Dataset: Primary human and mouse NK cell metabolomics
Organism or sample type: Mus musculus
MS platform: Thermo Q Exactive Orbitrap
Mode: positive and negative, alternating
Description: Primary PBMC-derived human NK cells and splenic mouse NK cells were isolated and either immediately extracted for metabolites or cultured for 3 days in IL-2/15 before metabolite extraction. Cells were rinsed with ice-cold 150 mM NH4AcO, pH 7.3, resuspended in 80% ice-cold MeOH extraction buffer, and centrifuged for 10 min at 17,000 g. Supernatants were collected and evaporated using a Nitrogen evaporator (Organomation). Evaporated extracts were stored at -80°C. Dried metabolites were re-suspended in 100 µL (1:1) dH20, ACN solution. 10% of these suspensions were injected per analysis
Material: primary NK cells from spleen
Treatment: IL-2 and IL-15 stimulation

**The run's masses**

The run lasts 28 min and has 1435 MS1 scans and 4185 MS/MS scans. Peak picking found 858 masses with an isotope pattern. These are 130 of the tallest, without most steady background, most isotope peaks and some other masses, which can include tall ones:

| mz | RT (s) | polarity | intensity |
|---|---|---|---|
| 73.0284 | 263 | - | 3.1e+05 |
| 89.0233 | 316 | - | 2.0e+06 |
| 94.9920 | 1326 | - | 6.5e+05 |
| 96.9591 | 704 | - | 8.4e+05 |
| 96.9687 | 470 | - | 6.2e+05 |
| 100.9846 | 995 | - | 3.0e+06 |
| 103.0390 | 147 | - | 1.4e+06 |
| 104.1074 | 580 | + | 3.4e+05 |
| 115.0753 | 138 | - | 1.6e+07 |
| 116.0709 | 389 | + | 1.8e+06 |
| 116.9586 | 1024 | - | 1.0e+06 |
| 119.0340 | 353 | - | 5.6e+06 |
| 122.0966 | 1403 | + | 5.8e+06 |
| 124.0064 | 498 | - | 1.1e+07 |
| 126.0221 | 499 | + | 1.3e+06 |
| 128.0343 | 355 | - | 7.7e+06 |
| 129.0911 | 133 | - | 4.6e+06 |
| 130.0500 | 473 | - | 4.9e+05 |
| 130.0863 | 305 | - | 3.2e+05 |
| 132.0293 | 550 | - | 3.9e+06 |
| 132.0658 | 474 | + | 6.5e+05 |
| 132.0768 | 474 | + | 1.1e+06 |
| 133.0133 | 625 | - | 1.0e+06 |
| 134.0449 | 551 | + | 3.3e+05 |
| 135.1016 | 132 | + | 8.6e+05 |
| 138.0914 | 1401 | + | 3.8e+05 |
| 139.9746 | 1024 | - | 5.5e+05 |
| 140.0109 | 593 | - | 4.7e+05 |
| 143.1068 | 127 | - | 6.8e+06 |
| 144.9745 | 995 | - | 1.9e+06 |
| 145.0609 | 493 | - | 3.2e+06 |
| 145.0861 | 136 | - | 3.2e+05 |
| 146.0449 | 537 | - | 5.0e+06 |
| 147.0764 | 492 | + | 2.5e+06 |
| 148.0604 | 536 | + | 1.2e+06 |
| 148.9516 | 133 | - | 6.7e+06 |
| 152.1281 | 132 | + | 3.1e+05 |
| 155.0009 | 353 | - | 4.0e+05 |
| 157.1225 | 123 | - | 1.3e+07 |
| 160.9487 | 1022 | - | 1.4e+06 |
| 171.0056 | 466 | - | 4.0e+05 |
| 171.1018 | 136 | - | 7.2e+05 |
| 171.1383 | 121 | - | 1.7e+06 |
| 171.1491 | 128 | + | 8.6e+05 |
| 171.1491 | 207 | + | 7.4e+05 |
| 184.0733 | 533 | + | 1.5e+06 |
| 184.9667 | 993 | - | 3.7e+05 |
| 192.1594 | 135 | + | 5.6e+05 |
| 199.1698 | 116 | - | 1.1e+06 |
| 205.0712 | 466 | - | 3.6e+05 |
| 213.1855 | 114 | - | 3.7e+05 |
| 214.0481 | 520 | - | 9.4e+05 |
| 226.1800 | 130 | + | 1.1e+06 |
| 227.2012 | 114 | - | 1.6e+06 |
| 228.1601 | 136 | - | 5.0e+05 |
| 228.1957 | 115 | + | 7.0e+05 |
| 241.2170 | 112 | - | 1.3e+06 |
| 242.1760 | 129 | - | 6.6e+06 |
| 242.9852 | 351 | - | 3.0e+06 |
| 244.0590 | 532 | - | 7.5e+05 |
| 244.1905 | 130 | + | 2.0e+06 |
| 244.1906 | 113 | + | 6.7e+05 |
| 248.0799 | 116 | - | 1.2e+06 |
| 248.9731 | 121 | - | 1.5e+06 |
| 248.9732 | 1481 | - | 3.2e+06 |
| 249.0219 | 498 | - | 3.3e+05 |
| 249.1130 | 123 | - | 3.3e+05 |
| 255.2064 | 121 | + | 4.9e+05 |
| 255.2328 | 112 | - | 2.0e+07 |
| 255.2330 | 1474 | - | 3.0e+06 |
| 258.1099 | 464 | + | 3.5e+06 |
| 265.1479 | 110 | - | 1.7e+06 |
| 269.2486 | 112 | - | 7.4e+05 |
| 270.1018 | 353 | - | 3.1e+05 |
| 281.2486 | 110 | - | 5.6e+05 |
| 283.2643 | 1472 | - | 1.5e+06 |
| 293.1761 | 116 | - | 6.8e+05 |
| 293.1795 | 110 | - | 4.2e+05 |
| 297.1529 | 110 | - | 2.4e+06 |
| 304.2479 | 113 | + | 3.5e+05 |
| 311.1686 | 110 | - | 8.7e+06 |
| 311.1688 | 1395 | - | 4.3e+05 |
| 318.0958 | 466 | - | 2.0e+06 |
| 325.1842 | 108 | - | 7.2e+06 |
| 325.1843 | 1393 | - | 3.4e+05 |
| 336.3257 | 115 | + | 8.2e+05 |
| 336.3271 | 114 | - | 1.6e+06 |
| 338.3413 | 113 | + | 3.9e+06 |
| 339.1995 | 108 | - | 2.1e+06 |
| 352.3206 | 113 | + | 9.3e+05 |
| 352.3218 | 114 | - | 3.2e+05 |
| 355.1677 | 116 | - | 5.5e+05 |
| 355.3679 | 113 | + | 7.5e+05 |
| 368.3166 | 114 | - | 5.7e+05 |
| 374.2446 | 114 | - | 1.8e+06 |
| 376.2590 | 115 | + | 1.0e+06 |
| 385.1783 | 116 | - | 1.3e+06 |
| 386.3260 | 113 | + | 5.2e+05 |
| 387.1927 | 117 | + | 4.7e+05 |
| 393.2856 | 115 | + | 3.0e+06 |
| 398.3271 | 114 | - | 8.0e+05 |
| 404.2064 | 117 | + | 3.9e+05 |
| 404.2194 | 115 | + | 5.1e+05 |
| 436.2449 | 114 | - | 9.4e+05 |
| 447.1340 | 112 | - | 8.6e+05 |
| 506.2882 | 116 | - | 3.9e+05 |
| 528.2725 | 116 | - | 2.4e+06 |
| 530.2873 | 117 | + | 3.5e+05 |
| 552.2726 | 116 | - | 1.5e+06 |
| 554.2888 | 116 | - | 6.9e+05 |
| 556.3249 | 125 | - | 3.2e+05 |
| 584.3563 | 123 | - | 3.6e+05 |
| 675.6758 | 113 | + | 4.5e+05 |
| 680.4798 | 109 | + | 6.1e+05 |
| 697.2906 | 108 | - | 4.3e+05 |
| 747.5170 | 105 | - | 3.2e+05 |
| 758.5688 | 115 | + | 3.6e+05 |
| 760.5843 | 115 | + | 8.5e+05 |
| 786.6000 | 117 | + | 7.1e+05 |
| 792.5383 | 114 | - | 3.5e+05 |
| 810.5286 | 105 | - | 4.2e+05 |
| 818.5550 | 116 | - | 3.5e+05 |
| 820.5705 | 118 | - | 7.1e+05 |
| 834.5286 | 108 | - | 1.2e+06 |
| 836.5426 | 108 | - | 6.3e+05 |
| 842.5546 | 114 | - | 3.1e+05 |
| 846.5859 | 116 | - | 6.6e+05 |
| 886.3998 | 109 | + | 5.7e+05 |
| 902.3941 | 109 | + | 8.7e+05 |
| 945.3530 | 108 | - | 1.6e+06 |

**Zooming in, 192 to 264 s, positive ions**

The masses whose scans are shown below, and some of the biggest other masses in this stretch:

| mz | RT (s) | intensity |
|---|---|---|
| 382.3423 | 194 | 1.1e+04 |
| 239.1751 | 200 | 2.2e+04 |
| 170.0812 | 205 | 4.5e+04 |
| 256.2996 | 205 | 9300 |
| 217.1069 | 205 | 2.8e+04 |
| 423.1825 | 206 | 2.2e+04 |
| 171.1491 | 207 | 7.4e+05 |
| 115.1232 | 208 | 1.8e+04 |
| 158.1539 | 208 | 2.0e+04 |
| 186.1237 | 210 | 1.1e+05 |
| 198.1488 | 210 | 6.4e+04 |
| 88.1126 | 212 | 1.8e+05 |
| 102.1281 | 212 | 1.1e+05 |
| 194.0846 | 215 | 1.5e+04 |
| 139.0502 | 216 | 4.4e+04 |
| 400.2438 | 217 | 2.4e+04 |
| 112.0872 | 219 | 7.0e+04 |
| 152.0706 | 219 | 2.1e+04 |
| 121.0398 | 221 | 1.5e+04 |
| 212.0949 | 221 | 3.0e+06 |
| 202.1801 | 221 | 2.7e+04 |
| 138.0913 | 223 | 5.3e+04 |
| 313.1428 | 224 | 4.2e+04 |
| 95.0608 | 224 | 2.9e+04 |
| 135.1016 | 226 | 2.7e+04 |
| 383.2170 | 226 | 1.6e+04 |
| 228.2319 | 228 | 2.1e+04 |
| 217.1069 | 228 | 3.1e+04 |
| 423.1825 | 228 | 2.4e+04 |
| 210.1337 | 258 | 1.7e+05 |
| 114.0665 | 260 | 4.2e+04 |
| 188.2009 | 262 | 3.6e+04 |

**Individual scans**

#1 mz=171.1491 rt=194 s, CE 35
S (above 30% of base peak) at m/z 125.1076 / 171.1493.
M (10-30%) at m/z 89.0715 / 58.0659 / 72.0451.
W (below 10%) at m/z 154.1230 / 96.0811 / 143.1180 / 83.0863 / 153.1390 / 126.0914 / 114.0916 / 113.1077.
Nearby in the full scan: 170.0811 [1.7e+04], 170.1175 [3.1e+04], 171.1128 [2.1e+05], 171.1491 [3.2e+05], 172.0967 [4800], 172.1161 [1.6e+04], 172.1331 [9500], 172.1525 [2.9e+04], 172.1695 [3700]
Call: Ion C9H19N2O+, likely [M+H]+ of C9H18N2O; structure open.
Peaks:
  58.0659: C3H8N+ loss of C6H11NO
  72.0451: C3H6NO+ loss of C6H13N
  83.0863: C6H11+ loss of C3H8N2O
  89.0715: C3H9N2O+ loss of C6H10
  96.0811: C6H10N+ loss of C3H9NO
  125.1076: C7H13N2+ loss of C2H6O
  126.0914: C7H12NO+ loss of C2H7N
  143.1180: C7H15N2O+ loss of C2H4
  153.1390: C9H17N2+ loss of H2O
  154.1230: C9H16NO+ loss of NH3
  171.1493: C9H19N2O+ precursor
Candidates for C9H18N2O [M+H]+, with the chance of each:
  0.13 6-amino-N-cyclopropylhexanamide, NCCCCCC(=O)NC1CC1
  0.87 not listed

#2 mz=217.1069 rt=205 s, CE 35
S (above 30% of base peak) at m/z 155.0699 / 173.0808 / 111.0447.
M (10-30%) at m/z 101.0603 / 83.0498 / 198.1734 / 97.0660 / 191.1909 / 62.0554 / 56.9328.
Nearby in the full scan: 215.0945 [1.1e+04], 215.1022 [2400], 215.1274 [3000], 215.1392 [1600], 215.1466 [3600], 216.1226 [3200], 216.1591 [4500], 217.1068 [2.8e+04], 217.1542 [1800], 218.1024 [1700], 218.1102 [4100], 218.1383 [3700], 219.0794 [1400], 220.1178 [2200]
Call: Candidate ion formulas, none certain: C10H17O5+, score 0.80. Top candidate: [M+H]+ of C10H16O5. Assuming C10H17O5+: fragments: 173.0808 C8H13O4+, 155.0699 C8H11O3+, 111.0447 C6H7O2+, 101.0603 C5H9O2+, 97.0660 C6H9O+, 83.0498 C5H7O+. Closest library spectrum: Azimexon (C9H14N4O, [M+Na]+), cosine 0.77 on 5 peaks; too weak to name it.

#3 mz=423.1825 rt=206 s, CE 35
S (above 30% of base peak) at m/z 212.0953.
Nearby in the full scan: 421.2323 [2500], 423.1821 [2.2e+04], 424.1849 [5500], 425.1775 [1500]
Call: Tentative composition C14H35N2O8S2+. Another ion of the same compound would help confirm this.
Peaks:
  212.0953: C7H18NO4S+

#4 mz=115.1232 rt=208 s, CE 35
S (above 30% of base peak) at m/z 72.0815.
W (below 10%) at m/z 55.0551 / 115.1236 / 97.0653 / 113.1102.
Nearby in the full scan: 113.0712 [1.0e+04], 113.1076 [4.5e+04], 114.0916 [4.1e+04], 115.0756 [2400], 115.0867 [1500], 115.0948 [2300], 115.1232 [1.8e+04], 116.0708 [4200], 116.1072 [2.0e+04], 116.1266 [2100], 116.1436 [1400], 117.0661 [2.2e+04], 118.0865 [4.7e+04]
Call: Ion C6H15N2+, likely [M+H]+ of C6H14N2; structure open.
Peaks:
  55.0551: C4H7+ loss of C2H8N2
  72.0815: C4H10N+ loss of C2H5N
  115.1236: C6H15N2+ precursor

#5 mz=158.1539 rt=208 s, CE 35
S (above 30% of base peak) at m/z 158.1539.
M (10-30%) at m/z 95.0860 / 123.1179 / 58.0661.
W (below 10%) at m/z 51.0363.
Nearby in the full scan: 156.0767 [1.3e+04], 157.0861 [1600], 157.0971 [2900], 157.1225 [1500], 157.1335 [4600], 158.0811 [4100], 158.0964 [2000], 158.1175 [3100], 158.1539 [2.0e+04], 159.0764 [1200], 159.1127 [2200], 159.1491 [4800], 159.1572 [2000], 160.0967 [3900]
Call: Composition C9H20NO+; not identified further.
Peaks:
  58.0661: C3H8N+ loss of C6H12O
  95.0860: C7H11+
  123.1179: C9H15+ loss of H2O + NH3
  158.1539: C9H20NO+ precursor
Candidates for C9H19NO [M+H]+, with the chance of each:
  0.37 2,2,6,6-Tetramethyl-4-piperidinol, CC1(C)CC(O)CC(C)(C)N1
  0.08 NC(CO)CC1CCCCC1
  0.06 2-(6,6-dimethyloxan-2-yl)ethanamine, CC1(C)CCCC(CCN)O1
  0.49 not listed

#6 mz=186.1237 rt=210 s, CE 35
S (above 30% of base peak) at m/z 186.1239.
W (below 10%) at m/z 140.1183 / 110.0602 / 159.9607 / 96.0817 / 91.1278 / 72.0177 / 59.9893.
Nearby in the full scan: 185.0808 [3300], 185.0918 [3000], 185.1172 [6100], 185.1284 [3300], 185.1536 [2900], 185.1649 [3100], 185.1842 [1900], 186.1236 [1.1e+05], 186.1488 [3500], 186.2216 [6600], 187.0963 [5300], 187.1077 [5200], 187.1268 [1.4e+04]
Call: Tentative composition C8H16N3O2+. This scan alone may not settle the call.
Peaks:
  96.0817: C6H10N+ loss of C2H6N2O2
  110.0602: C6H8NO+ loss of C2H8N2O
  140.1183: C7H14N3+ loss of CH2O2
  186.1239: C8H16N3O2+ precursor

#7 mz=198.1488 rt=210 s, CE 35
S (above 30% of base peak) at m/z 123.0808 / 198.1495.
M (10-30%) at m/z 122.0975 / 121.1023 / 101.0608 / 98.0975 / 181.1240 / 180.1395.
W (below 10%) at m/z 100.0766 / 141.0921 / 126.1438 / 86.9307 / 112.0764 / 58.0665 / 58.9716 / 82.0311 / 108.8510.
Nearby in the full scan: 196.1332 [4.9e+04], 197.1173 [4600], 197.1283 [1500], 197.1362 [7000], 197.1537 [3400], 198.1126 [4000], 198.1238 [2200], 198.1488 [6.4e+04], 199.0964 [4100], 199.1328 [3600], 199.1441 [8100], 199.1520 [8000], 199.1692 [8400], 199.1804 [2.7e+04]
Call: Composition C11H20NO2+; not identified further.
Peaks:
  98.0975: C6H12N+ loss of C5H8O2
  100.0766: C5H10NO+ loss of C6H10O
  101.0608: C5H9O2+ loss of C6H11N
  121.1023: C9H13+ loss of C2H7NO2
  122.0975: C8H12N+ loss of C3H8O2
  123.0808: C8H11O+ loss of C3H9NO
  141.0921: C8H13O2+ loss of C3H7N
  180.1395: C11H18NO+ loss of H2O
  181.1240: C11H17O2+ loss of NH3
  198.1495: C11H20NO2+ precursor

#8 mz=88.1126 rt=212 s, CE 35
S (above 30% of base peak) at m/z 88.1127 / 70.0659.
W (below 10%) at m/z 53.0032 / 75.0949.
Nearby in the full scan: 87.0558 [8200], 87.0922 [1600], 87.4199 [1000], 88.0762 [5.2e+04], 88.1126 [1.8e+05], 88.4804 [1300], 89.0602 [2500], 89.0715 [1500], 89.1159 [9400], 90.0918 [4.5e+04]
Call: Tentative composition C5H14N+.

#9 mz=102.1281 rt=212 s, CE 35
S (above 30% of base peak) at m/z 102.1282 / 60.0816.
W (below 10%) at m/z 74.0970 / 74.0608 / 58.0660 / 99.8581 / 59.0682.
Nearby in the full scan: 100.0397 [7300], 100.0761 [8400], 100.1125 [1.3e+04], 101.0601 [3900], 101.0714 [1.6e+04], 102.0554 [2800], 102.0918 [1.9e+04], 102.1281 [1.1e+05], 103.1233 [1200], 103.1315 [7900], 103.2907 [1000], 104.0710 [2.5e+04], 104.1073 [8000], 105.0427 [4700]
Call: Composition C6H16N+; not identified further. Class: Organonitrogen compounds.
Peaks:
  58.0660: C3H8N+ loss of C3H8
  60.0816: C3H10N+ loss of C3H6
  74.0970: C4H12N+ loss of C2H4
  102.1282: C6H16N+ precursor

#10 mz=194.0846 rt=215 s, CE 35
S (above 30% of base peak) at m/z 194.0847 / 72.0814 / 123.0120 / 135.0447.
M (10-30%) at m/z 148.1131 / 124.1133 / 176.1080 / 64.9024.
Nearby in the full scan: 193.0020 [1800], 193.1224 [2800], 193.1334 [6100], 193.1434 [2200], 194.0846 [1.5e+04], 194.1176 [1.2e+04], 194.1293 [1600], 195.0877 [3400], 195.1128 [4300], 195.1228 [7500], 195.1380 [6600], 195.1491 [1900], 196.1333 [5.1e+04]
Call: Fragments with one fitting formula: 72.0814 C4H10N+.

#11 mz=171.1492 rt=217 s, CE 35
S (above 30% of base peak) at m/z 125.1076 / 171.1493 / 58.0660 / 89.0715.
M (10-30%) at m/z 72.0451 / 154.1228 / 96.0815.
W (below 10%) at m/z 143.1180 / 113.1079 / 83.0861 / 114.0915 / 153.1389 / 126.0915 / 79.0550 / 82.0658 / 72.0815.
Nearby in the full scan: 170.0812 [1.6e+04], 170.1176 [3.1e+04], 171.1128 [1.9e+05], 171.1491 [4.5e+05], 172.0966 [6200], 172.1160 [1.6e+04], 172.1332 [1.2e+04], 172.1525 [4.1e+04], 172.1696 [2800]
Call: Ion C9H19N2O+, likely [M+H]+ of C9H18N2O; structure open.
Peaks:
  58.0660: C3H8N+ loss of C6H11NO
  72.0451: C3H6NO+ loss of C6H13N
  83.0861: C6H11+ loss of C3H8N2O
  89.0715: C3H9N2O+ loss of C6H10
  96.0815: C6H10N+ loss of C3H9NO
  113.1079: C6H13N2+ loss of C3H6O
  114.0915: C6H12NO+ loss of C3H7N
  125.1076: C7H13N2+ loss of C2H6O
  126.0915: C7H12NO+ loss of C2H7N
  143.1180: C7H15N2O+ loss of C2H4
  153.1389: C9H17N2+ loss of H2O
  154.1228: C9H16NO+ loss of NH3
  171.1493: C9H19N2O+ precursor
Candidates for C9H18N2O [M+H]+, with the chance of each:
  0.13 6-amino-N-cyclopropylhexanamide, NCCCCCC(=O)NC1CC1
  0.87 not listed

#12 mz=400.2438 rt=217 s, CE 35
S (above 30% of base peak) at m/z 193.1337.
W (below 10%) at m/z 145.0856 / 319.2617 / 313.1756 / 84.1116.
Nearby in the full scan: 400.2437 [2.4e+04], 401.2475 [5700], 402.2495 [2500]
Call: Candidate ion formulas, none certain: C19H34N3O6+, score 0.20.

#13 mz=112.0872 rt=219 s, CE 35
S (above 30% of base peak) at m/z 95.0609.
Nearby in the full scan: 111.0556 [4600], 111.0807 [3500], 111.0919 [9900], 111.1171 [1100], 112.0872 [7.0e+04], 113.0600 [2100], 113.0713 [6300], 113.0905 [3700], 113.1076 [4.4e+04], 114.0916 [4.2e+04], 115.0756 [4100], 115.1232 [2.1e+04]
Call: Ion C5H10N3+, likely [M+H]+ of C5H9N3; structure open.
Peaks:
  95.0609: C5H7N2+ loss of NH3
Candidates for C5H9N3 [M+H]+, with the chance of each:
  0.05 Betazole, NCCc1ccn[nH]1
  0.05 Histamine, NCCc1c[nH]cn1
  0.04 2,5-dihydro-1H-pyrrole-2-carboximidamide, N=C(N)C1C=CCN1
  0.86 not listed

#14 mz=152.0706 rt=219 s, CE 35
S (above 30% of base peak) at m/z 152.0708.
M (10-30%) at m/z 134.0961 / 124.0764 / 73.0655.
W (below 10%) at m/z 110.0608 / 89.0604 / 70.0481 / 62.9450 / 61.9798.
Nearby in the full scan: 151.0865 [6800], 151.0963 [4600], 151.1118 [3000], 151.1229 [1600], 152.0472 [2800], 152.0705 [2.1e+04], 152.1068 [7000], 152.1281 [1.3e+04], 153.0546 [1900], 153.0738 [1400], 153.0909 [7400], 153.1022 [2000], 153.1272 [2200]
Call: Composition C8H10NO2+; not identified further. The spectrum may be mixed.

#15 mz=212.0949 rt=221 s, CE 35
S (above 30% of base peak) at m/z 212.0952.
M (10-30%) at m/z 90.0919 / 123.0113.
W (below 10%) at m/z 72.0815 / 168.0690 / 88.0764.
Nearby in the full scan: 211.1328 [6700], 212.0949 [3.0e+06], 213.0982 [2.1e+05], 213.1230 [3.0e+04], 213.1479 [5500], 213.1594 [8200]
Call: Composition C7H18NO4S+; not identified further.
Peaks:
  72.0815: C4H10N+ loss of C3H8O4S
  90.0919: C4H12NO+ loss of C3H6O3S
  123.0113: C3H7O3S+ loss of C4H11NO
  168.0690: C5H14NO3S+ loss of C2H4O
  212.0952: C7H18NO4S+ precursor

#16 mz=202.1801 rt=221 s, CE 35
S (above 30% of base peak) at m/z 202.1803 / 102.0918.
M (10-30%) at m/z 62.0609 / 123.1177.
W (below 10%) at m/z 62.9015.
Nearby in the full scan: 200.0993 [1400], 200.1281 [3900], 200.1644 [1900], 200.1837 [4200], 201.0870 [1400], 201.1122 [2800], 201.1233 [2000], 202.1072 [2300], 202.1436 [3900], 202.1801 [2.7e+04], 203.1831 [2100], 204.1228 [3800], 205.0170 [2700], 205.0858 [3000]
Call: Likely 4-Hydroxy-1-(2-hydroxyethyl)-2,2,6,6-tetramethylpiperidine, CC1(C)CC(O)CC(C)(C)N1CCO (C11H23NO2, [M+H]+).
Peaks:
  62.0609: C2H8NO+ loss of C9H16O
  102.0918: C5H12NO+ loss of C6H12O
  123.1177: C9H15+
  202.1803: C11H24NO2+ precursor
Candidates for C11H23NO2 [M+H]+, with the chance of each:
  0.78 4-Hydroxy-1-(2-hydroxyethyl)-2,2,6,6-tetramethylpiperidine, CC1(C)CC(O)CC(C)(C)N1CCO
  0.04 1-(2-hydroxyethyl)-2,2,5,6-tetramethylpiperidin-4-ol, CC1C(O)CC(C)(C)N(CCO)C1C
  0.04 1-(2-hydroxyethyl)-2,2,5,5-tetramethylpiperidin-4-ol, CC1(C)CN(CCO)C(C)(C)CC1O
  0.14 not listed

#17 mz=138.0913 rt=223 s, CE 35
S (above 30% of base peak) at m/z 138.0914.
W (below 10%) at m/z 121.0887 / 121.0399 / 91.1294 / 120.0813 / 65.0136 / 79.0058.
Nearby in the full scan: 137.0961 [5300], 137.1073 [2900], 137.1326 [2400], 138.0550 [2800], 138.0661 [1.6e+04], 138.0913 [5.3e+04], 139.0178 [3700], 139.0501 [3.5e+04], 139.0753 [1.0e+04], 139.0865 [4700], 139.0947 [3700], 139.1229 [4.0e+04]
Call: Tentative composition C8H12NO+.

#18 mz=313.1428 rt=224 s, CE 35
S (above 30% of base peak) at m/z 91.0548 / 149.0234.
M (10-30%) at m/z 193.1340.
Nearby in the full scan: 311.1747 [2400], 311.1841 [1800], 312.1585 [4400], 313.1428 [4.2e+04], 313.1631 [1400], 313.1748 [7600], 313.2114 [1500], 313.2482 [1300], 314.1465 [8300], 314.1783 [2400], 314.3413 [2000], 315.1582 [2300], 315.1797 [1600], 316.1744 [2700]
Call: Likely Benzyl butyl phthalate, CCCCOC(=O)c1ccccc1C(=O)OCc1ccccc1 or a close isomer (C19H20O4, [M+H]+).
Peaks:
  91.0548: C7H7+
  149.0234: C8H5O3+ loss of C11H16O

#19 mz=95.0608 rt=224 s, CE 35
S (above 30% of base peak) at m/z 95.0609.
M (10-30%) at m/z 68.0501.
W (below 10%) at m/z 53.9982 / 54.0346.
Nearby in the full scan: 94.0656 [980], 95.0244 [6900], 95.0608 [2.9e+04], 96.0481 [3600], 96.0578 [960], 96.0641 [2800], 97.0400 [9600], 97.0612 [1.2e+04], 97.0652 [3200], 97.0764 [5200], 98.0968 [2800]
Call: Composition C5H7N2+; not identified further.
Peaks:
  54.0346: C3H4N+ loss of C2H3N
  68.0501: C4H6N+ loss of HCN
  95.0609: C5H7N2+ precursor

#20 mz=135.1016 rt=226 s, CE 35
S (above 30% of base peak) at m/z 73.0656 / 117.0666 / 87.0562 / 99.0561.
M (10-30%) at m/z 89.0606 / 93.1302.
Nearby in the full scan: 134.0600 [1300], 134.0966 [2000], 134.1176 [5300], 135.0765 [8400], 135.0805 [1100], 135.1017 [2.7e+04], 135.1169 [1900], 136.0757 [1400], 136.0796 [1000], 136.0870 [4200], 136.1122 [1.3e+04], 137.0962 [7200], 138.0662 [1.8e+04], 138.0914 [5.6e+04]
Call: [M+H]+ of C6H14O3; a weak lead is 2-(2-Ethoxyethoxy)ethanol, CCOCCOCCO or something close to it. Much of the strong signal is not assigned to this ion.

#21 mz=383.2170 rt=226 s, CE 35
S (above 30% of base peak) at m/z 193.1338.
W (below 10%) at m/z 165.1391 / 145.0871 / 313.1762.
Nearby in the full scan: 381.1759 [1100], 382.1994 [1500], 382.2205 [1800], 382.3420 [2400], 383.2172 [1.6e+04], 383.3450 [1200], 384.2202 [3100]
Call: Candidate ion formulas, none certain: C19H31N2O6+, score 0.28; C17H36O7P+, score 0.10.

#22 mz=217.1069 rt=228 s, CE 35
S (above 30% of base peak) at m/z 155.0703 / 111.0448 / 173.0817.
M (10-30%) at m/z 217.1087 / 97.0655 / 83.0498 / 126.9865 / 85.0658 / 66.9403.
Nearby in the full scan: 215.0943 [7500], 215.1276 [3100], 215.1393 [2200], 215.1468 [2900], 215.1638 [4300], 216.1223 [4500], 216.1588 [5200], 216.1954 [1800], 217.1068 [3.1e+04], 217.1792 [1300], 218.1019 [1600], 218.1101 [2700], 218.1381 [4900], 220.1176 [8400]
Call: Ion C10H17O5+, likely [M+H]+ of C10H16O5; structure open.
Peaks:
  83.0498: C5H7O+ loss of C5H10O4
  85.0658: C5H9O+ loss of C5H8O4
  97.0655: C6H9O+ loss of C4H8O4
  111.0448: C6H7O2+ loss of C4H10O3
  155.0703: C8H11O3+ loss of C2H6O2
  173.0817: C8H13O4+ loss of C2H4O
  217.1087: C10H17O5+ precursor

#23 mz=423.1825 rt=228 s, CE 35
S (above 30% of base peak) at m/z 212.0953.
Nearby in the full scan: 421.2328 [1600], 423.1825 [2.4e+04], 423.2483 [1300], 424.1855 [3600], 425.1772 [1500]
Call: Tentative composition C14H35N2O8S2+. Another ion of the same compound would help confirm this.
Peaks:
  212.0953: C7H18NO4S+

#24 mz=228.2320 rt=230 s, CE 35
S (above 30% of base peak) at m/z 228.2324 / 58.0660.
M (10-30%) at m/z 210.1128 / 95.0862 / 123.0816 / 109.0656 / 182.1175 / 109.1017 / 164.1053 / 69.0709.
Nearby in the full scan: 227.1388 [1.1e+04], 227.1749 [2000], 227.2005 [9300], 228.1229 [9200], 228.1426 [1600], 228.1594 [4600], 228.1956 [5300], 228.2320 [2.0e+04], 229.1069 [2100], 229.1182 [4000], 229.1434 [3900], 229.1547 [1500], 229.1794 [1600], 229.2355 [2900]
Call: Tentative composition C14H30NO+. The spectrum may be mixed.

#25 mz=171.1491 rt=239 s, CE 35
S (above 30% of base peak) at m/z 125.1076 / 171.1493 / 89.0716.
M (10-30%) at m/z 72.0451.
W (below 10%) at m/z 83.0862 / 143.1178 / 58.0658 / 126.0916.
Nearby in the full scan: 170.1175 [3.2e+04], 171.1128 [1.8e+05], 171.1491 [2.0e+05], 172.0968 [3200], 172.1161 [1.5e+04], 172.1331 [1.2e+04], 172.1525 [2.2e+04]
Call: Ion C9H19N2O+, likely [M+H]+ of C9H18N2O; structure open. The spectrum may be mixed.
Peaks:
  58.0658: C3H8N+ loss of C6H11NO
  72.0451: C3H6NO+ loss of C6H13N
  83.0862: C6H11+ loss of C3H8N2O
  89.0716: C3H9N2O+ loss of C6H10
  125.1076: C7H13N2+ loss of C2H6O
  126.0916: C7H12NO+ loss of C2H7N
  143.1178: C7H15N2O+ loss of C2H4
  171.1493: C9H19N2O+ precursor

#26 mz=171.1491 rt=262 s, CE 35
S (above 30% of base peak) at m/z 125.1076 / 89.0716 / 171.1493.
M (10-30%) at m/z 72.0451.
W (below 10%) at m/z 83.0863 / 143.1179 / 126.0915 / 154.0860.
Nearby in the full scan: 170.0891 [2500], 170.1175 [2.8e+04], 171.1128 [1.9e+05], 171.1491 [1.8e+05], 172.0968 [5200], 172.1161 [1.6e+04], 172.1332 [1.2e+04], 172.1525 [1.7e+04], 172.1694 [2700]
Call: Ion C9H19N2O+, likely [M+H]+ of C9H18N2O; structure open. The spectrum may be mixed.
Peaks:
  72.0451: C3H6NO+ loss of C6H13N
  83.0863: C6H11+ loss of C3H8N2O
  89.0716: C3H9N2O+ loss of C6H10
  125.1076: C7H13N2+ loss of C2H6O
  126.0915: C7H12NO+ loss of C2H7N
  143.1179: C7H15N2O+ loss of C2H4
  171.1493: C9H19N2O+ precursor

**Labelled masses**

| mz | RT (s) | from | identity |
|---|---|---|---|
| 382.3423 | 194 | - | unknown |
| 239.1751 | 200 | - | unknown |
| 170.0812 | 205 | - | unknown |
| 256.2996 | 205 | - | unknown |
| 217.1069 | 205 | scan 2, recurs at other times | unknown (perhaps background, or a peak's tail) |
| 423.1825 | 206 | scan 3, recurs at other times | tentatively C14H35N2O8S2+ (perhaps background, or a peak's tail) |
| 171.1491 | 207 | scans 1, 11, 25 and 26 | probably C9H18N2O [M+H]+ |
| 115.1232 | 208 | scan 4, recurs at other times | probably C6H14N2 [M+H]+ (perhaps background, or a peak's tail) |
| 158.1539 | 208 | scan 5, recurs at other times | C9H20NO+ (perhaps background, or a peak's tail) |
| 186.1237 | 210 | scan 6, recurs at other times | tentatively C8H16N3O2+ (perhaps background, or a peak's tail) |
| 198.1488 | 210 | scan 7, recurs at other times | C11H20NO2+ (perhaps background, or a peak's tail) |
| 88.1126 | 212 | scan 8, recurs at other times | tentatively C5H14N+ (perhaps background, or a peak's tail) |
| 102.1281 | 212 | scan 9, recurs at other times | C6H16N+ (perhaps background, or a peak's tail) |
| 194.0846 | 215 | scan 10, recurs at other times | unknown (perhaps background, or a peak's tail) |
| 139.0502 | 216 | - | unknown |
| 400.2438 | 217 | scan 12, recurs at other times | unknown (perhaps background, or a peak's tail) |
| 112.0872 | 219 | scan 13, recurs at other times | probably C5H9N3 [M+H]+ (perhaps background, or a peak's tail) |
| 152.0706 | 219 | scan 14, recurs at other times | probably C8H10NO2+ (the spectrum may be mixed) (perhaps background, or a peak's tail) |
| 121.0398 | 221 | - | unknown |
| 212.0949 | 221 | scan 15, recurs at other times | C7H18NO4S+ (perhaps background, or a peak's tail) |
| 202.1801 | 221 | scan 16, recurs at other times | likely 4-Hydroxy-1-(2-hydroxyethyl)-2,2,6,6-tetramethylpiperidine, C11H23NO2 [M+H]+, usually a lab contaminant (perhaps background, or a peak's tail) |
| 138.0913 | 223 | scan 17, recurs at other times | tentatively C8H12NO+ (perhaps background, or a peak's tail) |
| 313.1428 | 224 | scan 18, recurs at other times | likely Benzyl butyl phthalate or an isomer, C19H20O4 [M+H]+, usually a lab contaminant (perhaps background, or a peak's tail) |
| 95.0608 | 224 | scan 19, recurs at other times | C5H7N2+ (perhaps background, or a peak's tail) |
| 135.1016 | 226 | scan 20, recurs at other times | tentatively 2-(2-Ethoxyethoxy)ethanol or an isomer, C6H14O3 [M+H]+ (the spectrum may be mixed), usually a lab contaminant (perhaps background, or a peak's tail) |
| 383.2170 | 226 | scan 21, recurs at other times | unknown (perhaps background, or a peak's tail) |
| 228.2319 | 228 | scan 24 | tentatively C14H30NO+ (the spectrum may be mixed) |
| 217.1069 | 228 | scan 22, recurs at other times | probably C10H16O5 [M+H]+ (perhaps background, or a peak's tail) |
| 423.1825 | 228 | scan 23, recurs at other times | tentatively C14H35N2O8S2+ (perhaps background, or a peak's tail) |
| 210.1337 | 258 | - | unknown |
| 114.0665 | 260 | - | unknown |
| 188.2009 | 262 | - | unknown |